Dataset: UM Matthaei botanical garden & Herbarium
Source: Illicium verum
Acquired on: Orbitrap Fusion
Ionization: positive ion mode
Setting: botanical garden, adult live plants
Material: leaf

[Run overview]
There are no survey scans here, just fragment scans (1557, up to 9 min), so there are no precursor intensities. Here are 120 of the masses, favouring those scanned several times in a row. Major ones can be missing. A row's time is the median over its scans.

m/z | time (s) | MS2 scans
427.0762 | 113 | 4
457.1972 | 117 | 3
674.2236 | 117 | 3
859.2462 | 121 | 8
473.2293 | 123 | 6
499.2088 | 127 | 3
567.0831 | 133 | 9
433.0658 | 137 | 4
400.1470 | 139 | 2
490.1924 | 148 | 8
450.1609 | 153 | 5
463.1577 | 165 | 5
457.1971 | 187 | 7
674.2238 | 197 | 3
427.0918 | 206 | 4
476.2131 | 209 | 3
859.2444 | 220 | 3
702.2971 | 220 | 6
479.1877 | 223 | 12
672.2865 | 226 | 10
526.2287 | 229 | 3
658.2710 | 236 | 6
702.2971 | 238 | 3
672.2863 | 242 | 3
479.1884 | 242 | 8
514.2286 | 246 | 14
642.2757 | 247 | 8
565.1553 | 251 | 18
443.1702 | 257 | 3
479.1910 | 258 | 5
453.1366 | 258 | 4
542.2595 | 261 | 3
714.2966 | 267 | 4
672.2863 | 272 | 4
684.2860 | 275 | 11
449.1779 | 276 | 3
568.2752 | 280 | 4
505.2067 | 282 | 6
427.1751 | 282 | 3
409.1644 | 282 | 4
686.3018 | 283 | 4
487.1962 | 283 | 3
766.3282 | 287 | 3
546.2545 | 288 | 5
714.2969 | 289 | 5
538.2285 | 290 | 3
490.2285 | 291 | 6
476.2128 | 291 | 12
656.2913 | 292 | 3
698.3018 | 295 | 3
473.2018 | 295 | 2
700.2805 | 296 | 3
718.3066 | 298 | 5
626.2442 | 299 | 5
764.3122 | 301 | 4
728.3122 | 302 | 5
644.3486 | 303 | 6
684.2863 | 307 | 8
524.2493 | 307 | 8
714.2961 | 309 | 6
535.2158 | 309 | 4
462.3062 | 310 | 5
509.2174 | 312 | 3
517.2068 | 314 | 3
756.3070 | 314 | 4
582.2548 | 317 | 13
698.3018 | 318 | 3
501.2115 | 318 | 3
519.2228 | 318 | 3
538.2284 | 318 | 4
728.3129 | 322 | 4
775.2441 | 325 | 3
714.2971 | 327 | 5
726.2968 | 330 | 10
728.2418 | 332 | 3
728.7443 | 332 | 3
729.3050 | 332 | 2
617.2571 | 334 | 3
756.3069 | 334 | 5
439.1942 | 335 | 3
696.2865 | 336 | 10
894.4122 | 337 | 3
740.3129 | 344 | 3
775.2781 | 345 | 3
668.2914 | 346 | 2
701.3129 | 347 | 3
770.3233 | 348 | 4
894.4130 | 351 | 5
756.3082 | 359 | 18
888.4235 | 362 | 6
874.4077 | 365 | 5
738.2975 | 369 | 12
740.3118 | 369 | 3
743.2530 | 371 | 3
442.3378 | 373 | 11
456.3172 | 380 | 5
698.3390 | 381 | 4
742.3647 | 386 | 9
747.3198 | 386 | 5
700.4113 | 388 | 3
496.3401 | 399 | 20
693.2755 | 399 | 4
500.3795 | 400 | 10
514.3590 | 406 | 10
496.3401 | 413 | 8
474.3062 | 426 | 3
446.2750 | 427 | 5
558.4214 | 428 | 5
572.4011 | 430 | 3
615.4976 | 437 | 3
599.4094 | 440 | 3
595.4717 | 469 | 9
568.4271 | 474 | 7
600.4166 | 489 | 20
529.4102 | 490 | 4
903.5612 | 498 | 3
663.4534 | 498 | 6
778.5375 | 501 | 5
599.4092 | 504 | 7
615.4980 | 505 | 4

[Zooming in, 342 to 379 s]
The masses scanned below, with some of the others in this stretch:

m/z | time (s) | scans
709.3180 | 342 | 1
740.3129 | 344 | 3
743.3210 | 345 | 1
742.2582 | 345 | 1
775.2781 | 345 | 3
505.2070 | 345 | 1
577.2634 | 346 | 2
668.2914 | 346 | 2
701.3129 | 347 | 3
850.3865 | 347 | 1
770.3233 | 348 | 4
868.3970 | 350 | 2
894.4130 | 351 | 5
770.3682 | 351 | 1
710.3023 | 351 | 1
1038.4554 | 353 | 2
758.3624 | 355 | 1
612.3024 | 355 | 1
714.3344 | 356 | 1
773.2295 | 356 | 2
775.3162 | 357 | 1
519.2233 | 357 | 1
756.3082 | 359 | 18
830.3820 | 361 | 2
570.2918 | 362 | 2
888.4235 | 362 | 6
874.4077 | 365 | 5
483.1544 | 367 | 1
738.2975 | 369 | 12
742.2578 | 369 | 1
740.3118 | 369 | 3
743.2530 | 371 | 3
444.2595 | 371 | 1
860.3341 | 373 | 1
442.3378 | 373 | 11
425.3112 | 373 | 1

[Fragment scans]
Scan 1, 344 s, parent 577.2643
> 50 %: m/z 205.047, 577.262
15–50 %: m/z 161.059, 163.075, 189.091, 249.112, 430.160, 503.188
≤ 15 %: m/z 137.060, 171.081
Ion formula probably C30H41O11+. A better scan would help confirm this.
Annotated peaks:
  161.059 = C10H9O2+
  163.075 = C10H11O2+
  171.081 = C12H11O+
  189.091 = C12H13O2+
  249.112 = C14H17O4+
  430.160 = C23H26O8+•
  577.262 = C30H41O11+ precursor

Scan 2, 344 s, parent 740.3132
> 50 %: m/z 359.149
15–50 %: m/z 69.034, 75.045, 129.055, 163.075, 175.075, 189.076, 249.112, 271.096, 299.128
Fragments with one fitting formula: 75.045 C3H7O2+, 69.034 C4H5O+. Tentative formulas, best first: C35H50NO16+, score 0.30.

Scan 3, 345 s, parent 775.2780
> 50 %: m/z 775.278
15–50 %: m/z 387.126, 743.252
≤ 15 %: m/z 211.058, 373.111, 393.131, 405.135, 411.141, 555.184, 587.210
Ion formula probably C36H48NaO17+.
Annotated peaks:
  211.058 = C8H12NaO5+
  373.111 = C14H22NaO10+
  387.126 = C15H24NaO10+
  393.131 = C21H22NaO6+
  411.141 = C21H24NaO7+
  743.252 = C35H44NaO16+ loss of CH4O
  775.278 = C36H48NaO17+ precursor

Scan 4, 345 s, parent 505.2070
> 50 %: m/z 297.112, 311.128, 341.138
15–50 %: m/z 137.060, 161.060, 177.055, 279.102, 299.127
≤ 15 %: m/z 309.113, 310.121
Ion formula probably C26H33O10+.
Annotated peaks:
  161.060 = C10H9O2+
  177.055 = C10H9O3+
  279.102 = C18H15O3+
  297.112 = C18H17O4+
  299.127 = C18H19O4+
  309.113 = C19H17O4+ loss of C7H16O6
  310.121 = C19H18O4+•
  311.128 = C19H19O4+ loss of C7H14O6
  341.138 = C20H21O5+ loss of C6H12O5

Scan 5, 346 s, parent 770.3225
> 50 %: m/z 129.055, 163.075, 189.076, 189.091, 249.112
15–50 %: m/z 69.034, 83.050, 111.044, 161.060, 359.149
C36H52NO17+; most likely C36H48O17 as [M+NH4]+. No structure assigned.
Annotated peaks:
  69.034 = C4H5O+
  83.050 = C5H7O+
  111.044 = C6H7O2+
  129.055 = C6H9O3+
  161.060 = C10H9O2+
  163.075 = C10H11O2+
  189.076 = C8H13O5+
  189.091 = C12H13O2+
  249.112 = C14H17O4+
  359.149 = C20H23O6+

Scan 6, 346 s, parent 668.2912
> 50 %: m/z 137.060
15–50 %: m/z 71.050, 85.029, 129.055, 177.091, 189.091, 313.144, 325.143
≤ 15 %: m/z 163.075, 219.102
C32H46NO14+; most likely C32H42O14 as [M+NH4]+. No structure assigned.
Annotated peaks:
  71.050 = C4H7O+
  85.029 = C4H5O2+
  129.055 = C6H9O3+
  163.075 = C10H11O2+
  177.091 = C11H13O2+
  189.091 = C12H13O2+
  219.102 = C13H15O3+
  313.144 = C19H21O4+
  325.143 = C20H21O4+

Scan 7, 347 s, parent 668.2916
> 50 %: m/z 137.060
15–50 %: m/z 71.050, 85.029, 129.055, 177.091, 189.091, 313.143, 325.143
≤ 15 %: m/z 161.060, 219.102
C32H46NO14+; most likely C32H42O14 as [M+NH4]+. No structure assigned.
Annotated peaks:
  71.050 = C4H7O+
  85.029 = C4H5O2+
  129.055 = C6H9O3+
  161.060 = C10H9O2+
  177.091 = C11H13O2+
  189.091 = C12H13O2+
  219.102 = C13H15O3+
  313.143 = C19H21O4+
  325.143 = C20H21O4+

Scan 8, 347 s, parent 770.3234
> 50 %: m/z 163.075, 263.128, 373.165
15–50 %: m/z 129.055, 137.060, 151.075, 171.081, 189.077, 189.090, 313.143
C36H52NO17+; most likely C36H48O17 as [M+NH4]+. No structure assigned.
Annotated peaks:
  129.055 = C6H9O3+
  151.075 = C9H11O2+
  163.075 = C10H11O2+
  171.081 = C12H11O+
  189.077 = C8H13O5+
  263.128 = C15H19O4+
  313.143 = C19H21O4+
  373.165 = C21H25O6+

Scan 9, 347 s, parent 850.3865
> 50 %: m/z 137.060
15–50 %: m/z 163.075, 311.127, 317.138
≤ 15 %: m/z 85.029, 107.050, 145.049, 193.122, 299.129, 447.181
Ion formula probably C42H60NO17+. Another ion of the same compound would help confirm this.
Annotated peaks:
  85.029 = C4H5O2+
  107.050 = C7H7O+
  145.049 = C6H9O4+
  163.075 = C10H11O2+
  193.122 = C12H17O2+
  299.129 = C18H19O4+
  311.127 = C19H19O4+
  317.138 = C18H21O5+
  447.181 = C27H27O6+

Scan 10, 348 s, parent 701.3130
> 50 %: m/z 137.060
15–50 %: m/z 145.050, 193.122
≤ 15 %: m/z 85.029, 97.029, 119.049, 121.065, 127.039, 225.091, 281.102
Fragments with one fitting formula: 85.029 C4H5O2+. Tentative formulas, best first: C37H49O13+, score 0.13.

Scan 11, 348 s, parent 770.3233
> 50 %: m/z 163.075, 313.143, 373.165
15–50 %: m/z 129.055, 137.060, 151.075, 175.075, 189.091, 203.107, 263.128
C36H52NO17+; most likely C36H48O17 as [M+NH4]+. No structure assigned.
Annotated peaks:
  129.055 = C6H9O3+
  151.075 = C9H11O2+
  163.075 = C10H11O2+
  175.075 = C11H11O2+
  189.091 = C12H13O2+
  203.107 = C13H15O2+
  263.128 = C15H19O4+
  313.143 = C19H21O4+
  373.165 = C21H25O6+

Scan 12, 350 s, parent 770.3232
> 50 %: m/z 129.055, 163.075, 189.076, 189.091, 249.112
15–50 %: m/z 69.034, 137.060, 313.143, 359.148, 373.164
C36H52NO17+; most likely C36H48O17 as [M+NH4]+. No structure assigned.
Annotated peaks:
  69.034 = C4H5O+
  129.055 = C6H9O3+
  163.075 = C10H11O2+
  189.076 = C8H13O5+
  189.091 = C12H13O2+
  249.112 = C14H17O4+
  313.143 = C19H21O4+
  359.148 = C20H23O6+
  373.164 = C21H25O6+

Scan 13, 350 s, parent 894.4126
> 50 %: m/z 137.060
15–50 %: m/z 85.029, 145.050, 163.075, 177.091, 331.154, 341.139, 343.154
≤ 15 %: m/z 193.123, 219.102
Ion formula probably C42H65NNaO18+. Another ion of the same compound would help confirm this.
Annotated peaks:
  85.029 = C4H5O2+
  145.050 = C6H9O4+
  163.075 = C10H11O2+
  177.091 = C11H13O2+
  193.123 = C12H17O2+
  219.102 = C13H15O3+
  341.139 = C20H21O5+

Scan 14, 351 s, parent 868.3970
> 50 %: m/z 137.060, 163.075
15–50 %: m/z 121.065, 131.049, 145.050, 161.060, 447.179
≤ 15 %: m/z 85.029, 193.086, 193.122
Ion formula probably C42H62NO18+. A better scan would help confirm this.
Annotated peaks:
  85.029 = C4H5O2+
  121.065 = C8H9O+
  131.049 = C9H7O+
  145.050 = C6H9O4+
  161.060 = C10H9O2+
  163.075 = C10H11O2+
  193.086 = C11H13O3+
  193.122 = C12H17O2+
  447.179 = C27H27O6+

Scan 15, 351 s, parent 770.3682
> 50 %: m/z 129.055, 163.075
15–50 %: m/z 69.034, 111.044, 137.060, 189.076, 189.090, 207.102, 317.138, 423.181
Fragments with one fitting formula: 111.044 C6H7O2+, 69.034 C4H5O+.

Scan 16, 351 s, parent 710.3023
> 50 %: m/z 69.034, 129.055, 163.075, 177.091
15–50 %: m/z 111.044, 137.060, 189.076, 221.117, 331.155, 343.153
Fragments with one fitting formula: 69.034 C4H5O+. Tentative formulas, best first: C34H48NO15+, score 0.21.

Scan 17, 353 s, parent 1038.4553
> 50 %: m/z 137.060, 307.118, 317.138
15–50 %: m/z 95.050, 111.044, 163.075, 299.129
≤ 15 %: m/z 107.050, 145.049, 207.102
Fragments with one fitting formula: 107.050 C7H7O+, 95.050 C6H7O+.

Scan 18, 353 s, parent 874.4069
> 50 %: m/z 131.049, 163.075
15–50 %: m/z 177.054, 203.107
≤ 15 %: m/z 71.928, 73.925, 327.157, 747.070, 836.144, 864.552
Ion formula probably C39H65NNaO19+. Another ion of the same compound would help confirm this.
Annotated peaks:
  131.049 = C9H7O+
  163.075 = C10H11O2+
  177.054 = C10H9O3+
  203.107 = C13H15O2+

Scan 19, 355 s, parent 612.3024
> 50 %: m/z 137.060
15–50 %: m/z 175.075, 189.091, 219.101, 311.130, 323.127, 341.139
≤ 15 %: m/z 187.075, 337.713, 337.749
C30H46NO12+; most likely C30H42O12 as [M+NH4]+. No structure assigned.
Possible structures for C30H42O12 [M+NH4]+ (probability):
  0.34 CCCCOC(c1ccc(O)c(OC)c1)C1COC(c2ccc(O)c(OC)c2)C1COC1OC(CO)C(O)C(O)C1O
  0.05 CCCCOC(c1ccc(O)c(OC)c1)C1COC(c2ccc(OC3OC(CO)C(O)C(O)C3O)c(OC)c2)C1CO (in silico)
  0.61 other
Annotated peaks:
  175.075 = C11H11O2+
  187.075 = C12H11O2+
  189.091 = C12H13O2+
  219.101 = C13H15O3+
  311.130 = C19H19O4+
  323.127 = C20H19O4+

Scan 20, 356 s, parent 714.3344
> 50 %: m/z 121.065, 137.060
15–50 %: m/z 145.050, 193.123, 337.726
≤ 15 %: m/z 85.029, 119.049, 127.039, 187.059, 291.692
Fragments with one fitting formula: 127.039 C6H7O3+, 85.029 C4H5O2+.

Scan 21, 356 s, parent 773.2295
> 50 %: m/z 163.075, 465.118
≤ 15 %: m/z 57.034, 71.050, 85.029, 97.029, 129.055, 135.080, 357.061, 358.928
C37H41O18+; most likely C37H40O18 as [M+H]+. No structure assigned. Class: Flavonoids.
Annotated peaks:
  71.050 = C4H7O+
  85.029 = C4H5O2+
  129.055 = C6H9O3+
  135.080 = C9H11O+
  163.075 = C10H11O2+
  357.061 = C18H13O8+
  465.118 = C25H21O9+

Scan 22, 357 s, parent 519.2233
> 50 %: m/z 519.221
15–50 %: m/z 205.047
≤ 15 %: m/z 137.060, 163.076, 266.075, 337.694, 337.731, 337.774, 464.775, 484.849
Ion formula probably C25H36NaO10+. A better scan would help confirm this.
Annotated peaks:
  163.076 = C10H11O2+
  205.047 = C9H10NaO4+
  266.075 = C11H15NaO6+•
  519.221 = C25H36NaO10+ precursor

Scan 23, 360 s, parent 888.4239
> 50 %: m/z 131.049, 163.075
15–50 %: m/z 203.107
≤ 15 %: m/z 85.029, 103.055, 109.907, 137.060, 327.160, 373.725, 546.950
C42H66NO19+; most likely C42H62O19 as [M+NH4]+. No structure assigned. A better scan would help confirm this.
Annotated peaks:
  103.055 = C8H7+
  131.049 = C9H7O+
  163.075 = C10H11O2+
  203.107 = C13H15O2+
  327.160 = C20H23O4+

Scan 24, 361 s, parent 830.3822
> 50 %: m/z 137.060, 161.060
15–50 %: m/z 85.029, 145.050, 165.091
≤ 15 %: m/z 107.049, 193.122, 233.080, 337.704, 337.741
C39H60NO18+; most likely C39H56O18 as [M+NH4]+. No structure assigned. A better scan would help confirm this.
Annotated peaks:
  85.029 = C4H5O2+
  107.049 = C7H7O+
  145.050 = C6H9O4+
  161.060 = C10H9O2+
  165.091 = C10H13O2+
  193.122 = C12H17O2+
  233.080 = C13H13O4+

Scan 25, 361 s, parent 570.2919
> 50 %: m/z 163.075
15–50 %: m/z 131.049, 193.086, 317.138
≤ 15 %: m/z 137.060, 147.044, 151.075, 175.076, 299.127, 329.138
Tentative formulas, best first: C28H44NO11+, score 0.41.

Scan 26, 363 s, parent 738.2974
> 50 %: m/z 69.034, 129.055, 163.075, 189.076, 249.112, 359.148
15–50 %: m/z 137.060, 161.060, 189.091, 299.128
C35H48NO16+; most likely C35H44O16 as [M+NH4]+. No structure assigned.
Annotated peaks:
  69.034 = C4H5O+
  129.055 = C6H9O3+
  161.060 = C10H9O2+
  163.075 = C10H11O2+
  189.076 = C8H13O5+
  189.091 = C12H13O2+
  249.112 = C14H17O4+
  299.128 = C18H19O4+
  359.148 = C20H23O6+

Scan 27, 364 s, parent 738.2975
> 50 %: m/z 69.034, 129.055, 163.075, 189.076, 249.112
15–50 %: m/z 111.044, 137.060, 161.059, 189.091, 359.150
C35H48NO16+; most likely C35H44O16 as [M+NH4]+. No structure assigned.
Annotated peaks:
  69.034 = C4H5O+
  111.044 = C6H7O2+
  129.055 = C6H9O3+
  161.059 = C10H9O2+
  163.075 = C10H11O2+
  189.076 = C8H13O5+
  189.091 = C12H13O2+
  249.112 = C14H17O4+
  359.150 = C20H23O6+

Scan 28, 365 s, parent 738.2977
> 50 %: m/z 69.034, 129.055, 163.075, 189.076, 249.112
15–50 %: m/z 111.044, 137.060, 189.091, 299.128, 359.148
C35H48NO16+; most likely C35H44O16 as [M+NH4]+. No structure assigned.
Annotated peaks:
  69.034 = C4H5O+
  111.044 = C6H7O2+
  129.055 = C6H9O3+
  163.075 = C10H11O2+
  189.076 = C8H13O5+
  189.091 = C12H13O2+
  249.112 = C14H17O4+
  299.128 = C18H19O4+
  359.148 = C20H23O6+

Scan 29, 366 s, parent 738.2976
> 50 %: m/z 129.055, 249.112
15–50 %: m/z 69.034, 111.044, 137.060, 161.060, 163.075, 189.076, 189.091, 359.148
C35H48NO16+; most likely C35H44O16 as [M+NH4]+. No structure assigned.
Annotated peaks:
  69.034 = C4H5O+
  111.044 = C6H7O2+
  129.055 = C6H9O3+
  161.060 = C10H9O2+
  163.075 = C10H11O2+
  189.076 = C8H13O5+
  189.091 = C12H13O2+
  249.112 = C14H17O4+
  359.148 = C20H23O6+

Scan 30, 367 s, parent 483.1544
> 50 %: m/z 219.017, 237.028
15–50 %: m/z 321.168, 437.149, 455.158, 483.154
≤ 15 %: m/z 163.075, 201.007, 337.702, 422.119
Precursor loses CO to 455.158, CH2O2 to 437.149.

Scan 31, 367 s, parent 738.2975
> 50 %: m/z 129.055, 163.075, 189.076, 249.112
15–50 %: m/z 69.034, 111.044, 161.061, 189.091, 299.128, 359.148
C35H48NO16+; most likely C35H44O16 as [M+NH4]+. No structure assigned.
Annotated peaks:
  69.034 = C4H5O+
  111.044 = C6H7O2+
  129.055 = C6H9O3+
  161.061 = C10H9O2+
  163.075 = C10H11O2+
  189.076 = C8H13O5+
  189.091 = C12H13O2+
  249.112 = C14H17O4+
  299.128 = C18H19O4+
  359.148 = C20H23O6+

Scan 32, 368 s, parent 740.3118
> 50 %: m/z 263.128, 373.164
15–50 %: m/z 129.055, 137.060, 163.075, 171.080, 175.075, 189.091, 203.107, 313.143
Tentative formulas, best first: C35H50NO16+, score 0.29.

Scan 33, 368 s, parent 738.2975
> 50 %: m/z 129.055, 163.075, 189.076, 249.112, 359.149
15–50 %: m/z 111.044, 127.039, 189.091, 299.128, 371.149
C35H48NO16+; most likely C35H44O16 as [M+NH4]+. No structure assigned.
Annotated peaks:
  111.044 = C6H7O2+
  127.039 = C6H7O3+
  129.055 = C6H9O3+
  163.075 = C10H11O2+
  189.076 = C8H13O5+
  189.091 = C12H13O2+
  249.112 = C14H17O4+
  299.128 = C18H19O4+
  359.149 = C20H23O6+
  371.149 = C21H23O6+

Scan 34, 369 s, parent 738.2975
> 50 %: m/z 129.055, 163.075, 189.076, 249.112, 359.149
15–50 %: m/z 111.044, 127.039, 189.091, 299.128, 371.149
C35H48NO16+; most likely C35H44O16 as [M+NH4]+. No structure assigned.
Annotated peaks:
  111.044 = C6H7O2+
  127.039 = C6H7O3+
  129.055 = C6H9O3+
  163.075 = C10H11O2+
  189.076 = C8H13O5+
  189.091 = C12H13O2+
  249.112 = C14H17O4+
  299.128 = C18H19O4+
  359.149 = C20H23O6+
  371.149 = C21H23O6+

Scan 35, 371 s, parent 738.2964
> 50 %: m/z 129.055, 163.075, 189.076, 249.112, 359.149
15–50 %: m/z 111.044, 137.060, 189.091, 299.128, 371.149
C35H48NO16+; most likely C35H44O16 as [M+NH4]+. No structure assigned.
Annotated peaks:
  111.044 = C6H7O2+
  129.055 = C6H9O3+
  163.075 = C10H11O2+
  189.076 = C8H13O5+
  189.091 = C12H13O2+
  249.112 = C14H17O4+
  299.128 = C18H19O4+
  359.149 = C20H23O6+
  371.149 = C21H23O6+

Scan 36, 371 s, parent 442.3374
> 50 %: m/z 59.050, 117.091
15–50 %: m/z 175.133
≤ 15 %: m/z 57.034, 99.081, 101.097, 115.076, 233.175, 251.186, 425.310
Likely PPG (7), CC(O)COC(C)COC(C)COC(C)COC(C)COC(C)COC(C)CO (C21H44O8, [M+NH4]+). Class: Organooxygen compounds.
Possible structures for C21H44O8 [M+NH4]+ (probability):
  0.86 PPG (7), CC(O)COC(C)COC(C)COC(C)COC(C)COC(C)COC(C)CO
  0.03 CC(O)COCC(C)OCC(C)OCC(C)OCC(C)OCC(C)OCC(C)O
  0.11 other
Annotated peaks:
  57.034 = C3H5O+
  59.050 = C3H7O+
  115.076 = C6H11O2+
  117.091 = C6H13O2+
  175.133 = C9H19O3+
  233.175 = C12H25O4+
  425.310 = C21H45O8+ loss of NH3

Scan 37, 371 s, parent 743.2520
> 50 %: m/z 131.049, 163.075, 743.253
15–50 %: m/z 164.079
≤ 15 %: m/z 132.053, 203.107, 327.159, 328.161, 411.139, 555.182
Elutes with scan 26, and together they fit one molecule, C35H44O16, as [M+NH4]+ there and [M+Na]+ here. So this ion is probably C35H44NaO16+.
Annotated peaks:
  131.049 = C9H7O+
  163.075 = C10H11O2+
  203.107 = C13H15O2+
  327.159 = C20H23O4+
  411.139 = C21H24NaO7+
  555.182 = C27H32NaO11+ loss of C8H12O5
  743.253 = C35H44NaO16+ precursor

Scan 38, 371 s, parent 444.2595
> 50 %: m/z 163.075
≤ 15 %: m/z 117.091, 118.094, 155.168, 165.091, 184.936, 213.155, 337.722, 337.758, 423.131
Tentative formulas, best first: C22H38NO8+, score 0.26.

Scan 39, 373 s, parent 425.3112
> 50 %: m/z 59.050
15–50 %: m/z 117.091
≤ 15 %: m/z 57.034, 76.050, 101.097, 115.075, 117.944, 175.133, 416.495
Appears at about the same time as scan 36, and the two masses fit one molecule, C21H44O8, as [M+NH4]+ there and [M+H]+ here. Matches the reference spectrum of PPG (7). Formula C21H44O8, ion [M+H]+, structure CC(O)COC(C)COC(C)COC(C)COC(C)COC(C)COC(C)CO.
Annotated peaks:
  57.034 = C3H5O+
  59.050 = C3H7O+
  115.075 = C6H11O2+
  117.091 = C6H13O2+
  175.133 = C9H19O3+

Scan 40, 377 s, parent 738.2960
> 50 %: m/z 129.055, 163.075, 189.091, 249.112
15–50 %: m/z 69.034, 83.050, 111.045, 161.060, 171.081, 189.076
C35H48NO16+; most likely C35H44O16 as [M+NH4]+. No structure assigned.
Annotated peaks:
  69.034 = C4H5O+
  83.050 = C5H7O+
  111.045 = C6H7O2+
  129.055 = C6H9O3+
  161.060 = C10H9O2+
  163.075 = C10H11O2+
  171.081 = C12H11O+
  189.076 = C8H13O5+
  189.091 = C12H13O2+
  249.112 = C14H17O4+

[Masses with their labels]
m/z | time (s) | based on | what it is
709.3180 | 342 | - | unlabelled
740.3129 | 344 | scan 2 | unlabelled
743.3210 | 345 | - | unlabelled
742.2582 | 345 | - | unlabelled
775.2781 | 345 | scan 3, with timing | probably [M+Na]+ of the molecule that gives 770.3233 (C36H48O17)
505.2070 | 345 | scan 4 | tentatively C26H33O10+
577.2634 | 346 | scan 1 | tentatively C30H41O11+
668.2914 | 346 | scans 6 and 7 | probably C32H42O14 [M+NH4]+
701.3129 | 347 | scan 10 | unlabelled
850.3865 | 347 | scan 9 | tentatively C42H60NO17+
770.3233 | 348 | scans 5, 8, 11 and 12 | probably C36H48O17 [M+NH4]+
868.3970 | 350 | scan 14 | tentatively C42H62NO18+
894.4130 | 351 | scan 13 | tentatively C42H65NNaO18+
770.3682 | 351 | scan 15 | unlabelled
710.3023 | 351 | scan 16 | unlabelled
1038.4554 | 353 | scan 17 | unlabelled
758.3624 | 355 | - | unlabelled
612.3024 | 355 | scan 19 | probably C30H42O12 [M+NH4]+
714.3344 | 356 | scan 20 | unlabelled
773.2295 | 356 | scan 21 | probably C37H40O18 [M+H]+
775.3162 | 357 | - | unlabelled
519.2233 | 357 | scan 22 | tentatively C25H36NaO10+
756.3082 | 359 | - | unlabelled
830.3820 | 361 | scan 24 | probably C39H56O18 [M+NH4]+
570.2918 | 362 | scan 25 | unlabelled
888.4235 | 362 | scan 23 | probably C42H62O19 [M+NH4]+
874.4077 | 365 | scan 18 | tentatively C39H65NNaO19+
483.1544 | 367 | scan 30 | unlabelled
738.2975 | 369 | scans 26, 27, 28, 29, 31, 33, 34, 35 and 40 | probably C35H44O16 [M+NH4]+
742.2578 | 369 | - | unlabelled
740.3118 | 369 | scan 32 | unlabelled
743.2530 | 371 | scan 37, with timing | probably [M+Na]+ of the molecule that gives 738.2975 (C35H44O16)
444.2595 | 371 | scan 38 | unlabelled
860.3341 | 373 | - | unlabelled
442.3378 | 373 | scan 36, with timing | probably [M+NH4]+ of the molecule that gives 425.3112 (putatively PPG (7)), usually a lab contaminant
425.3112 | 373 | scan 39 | putatively PPG (7), C21H44O8 [M+H]+, usually a lab contaminant

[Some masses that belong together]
- At 348 s, 2 masses probably come from one molecule, C36H48O17: 770.3233 [M+NH4]+ and 775.2781 [M+Na]+.
- At 369 s, 2 masses probably come from one molecule, C35H44O16: 738.2975 [M+NH4]+ and 743.2530 [M+Na]+.
- At 373 s, 2 masses probably come from one molecule, putatively PPG (7) (C21H44O8), usually a lab contaminant: 425.3112 [M+H]+ and 442.3378 [M+NH4]+.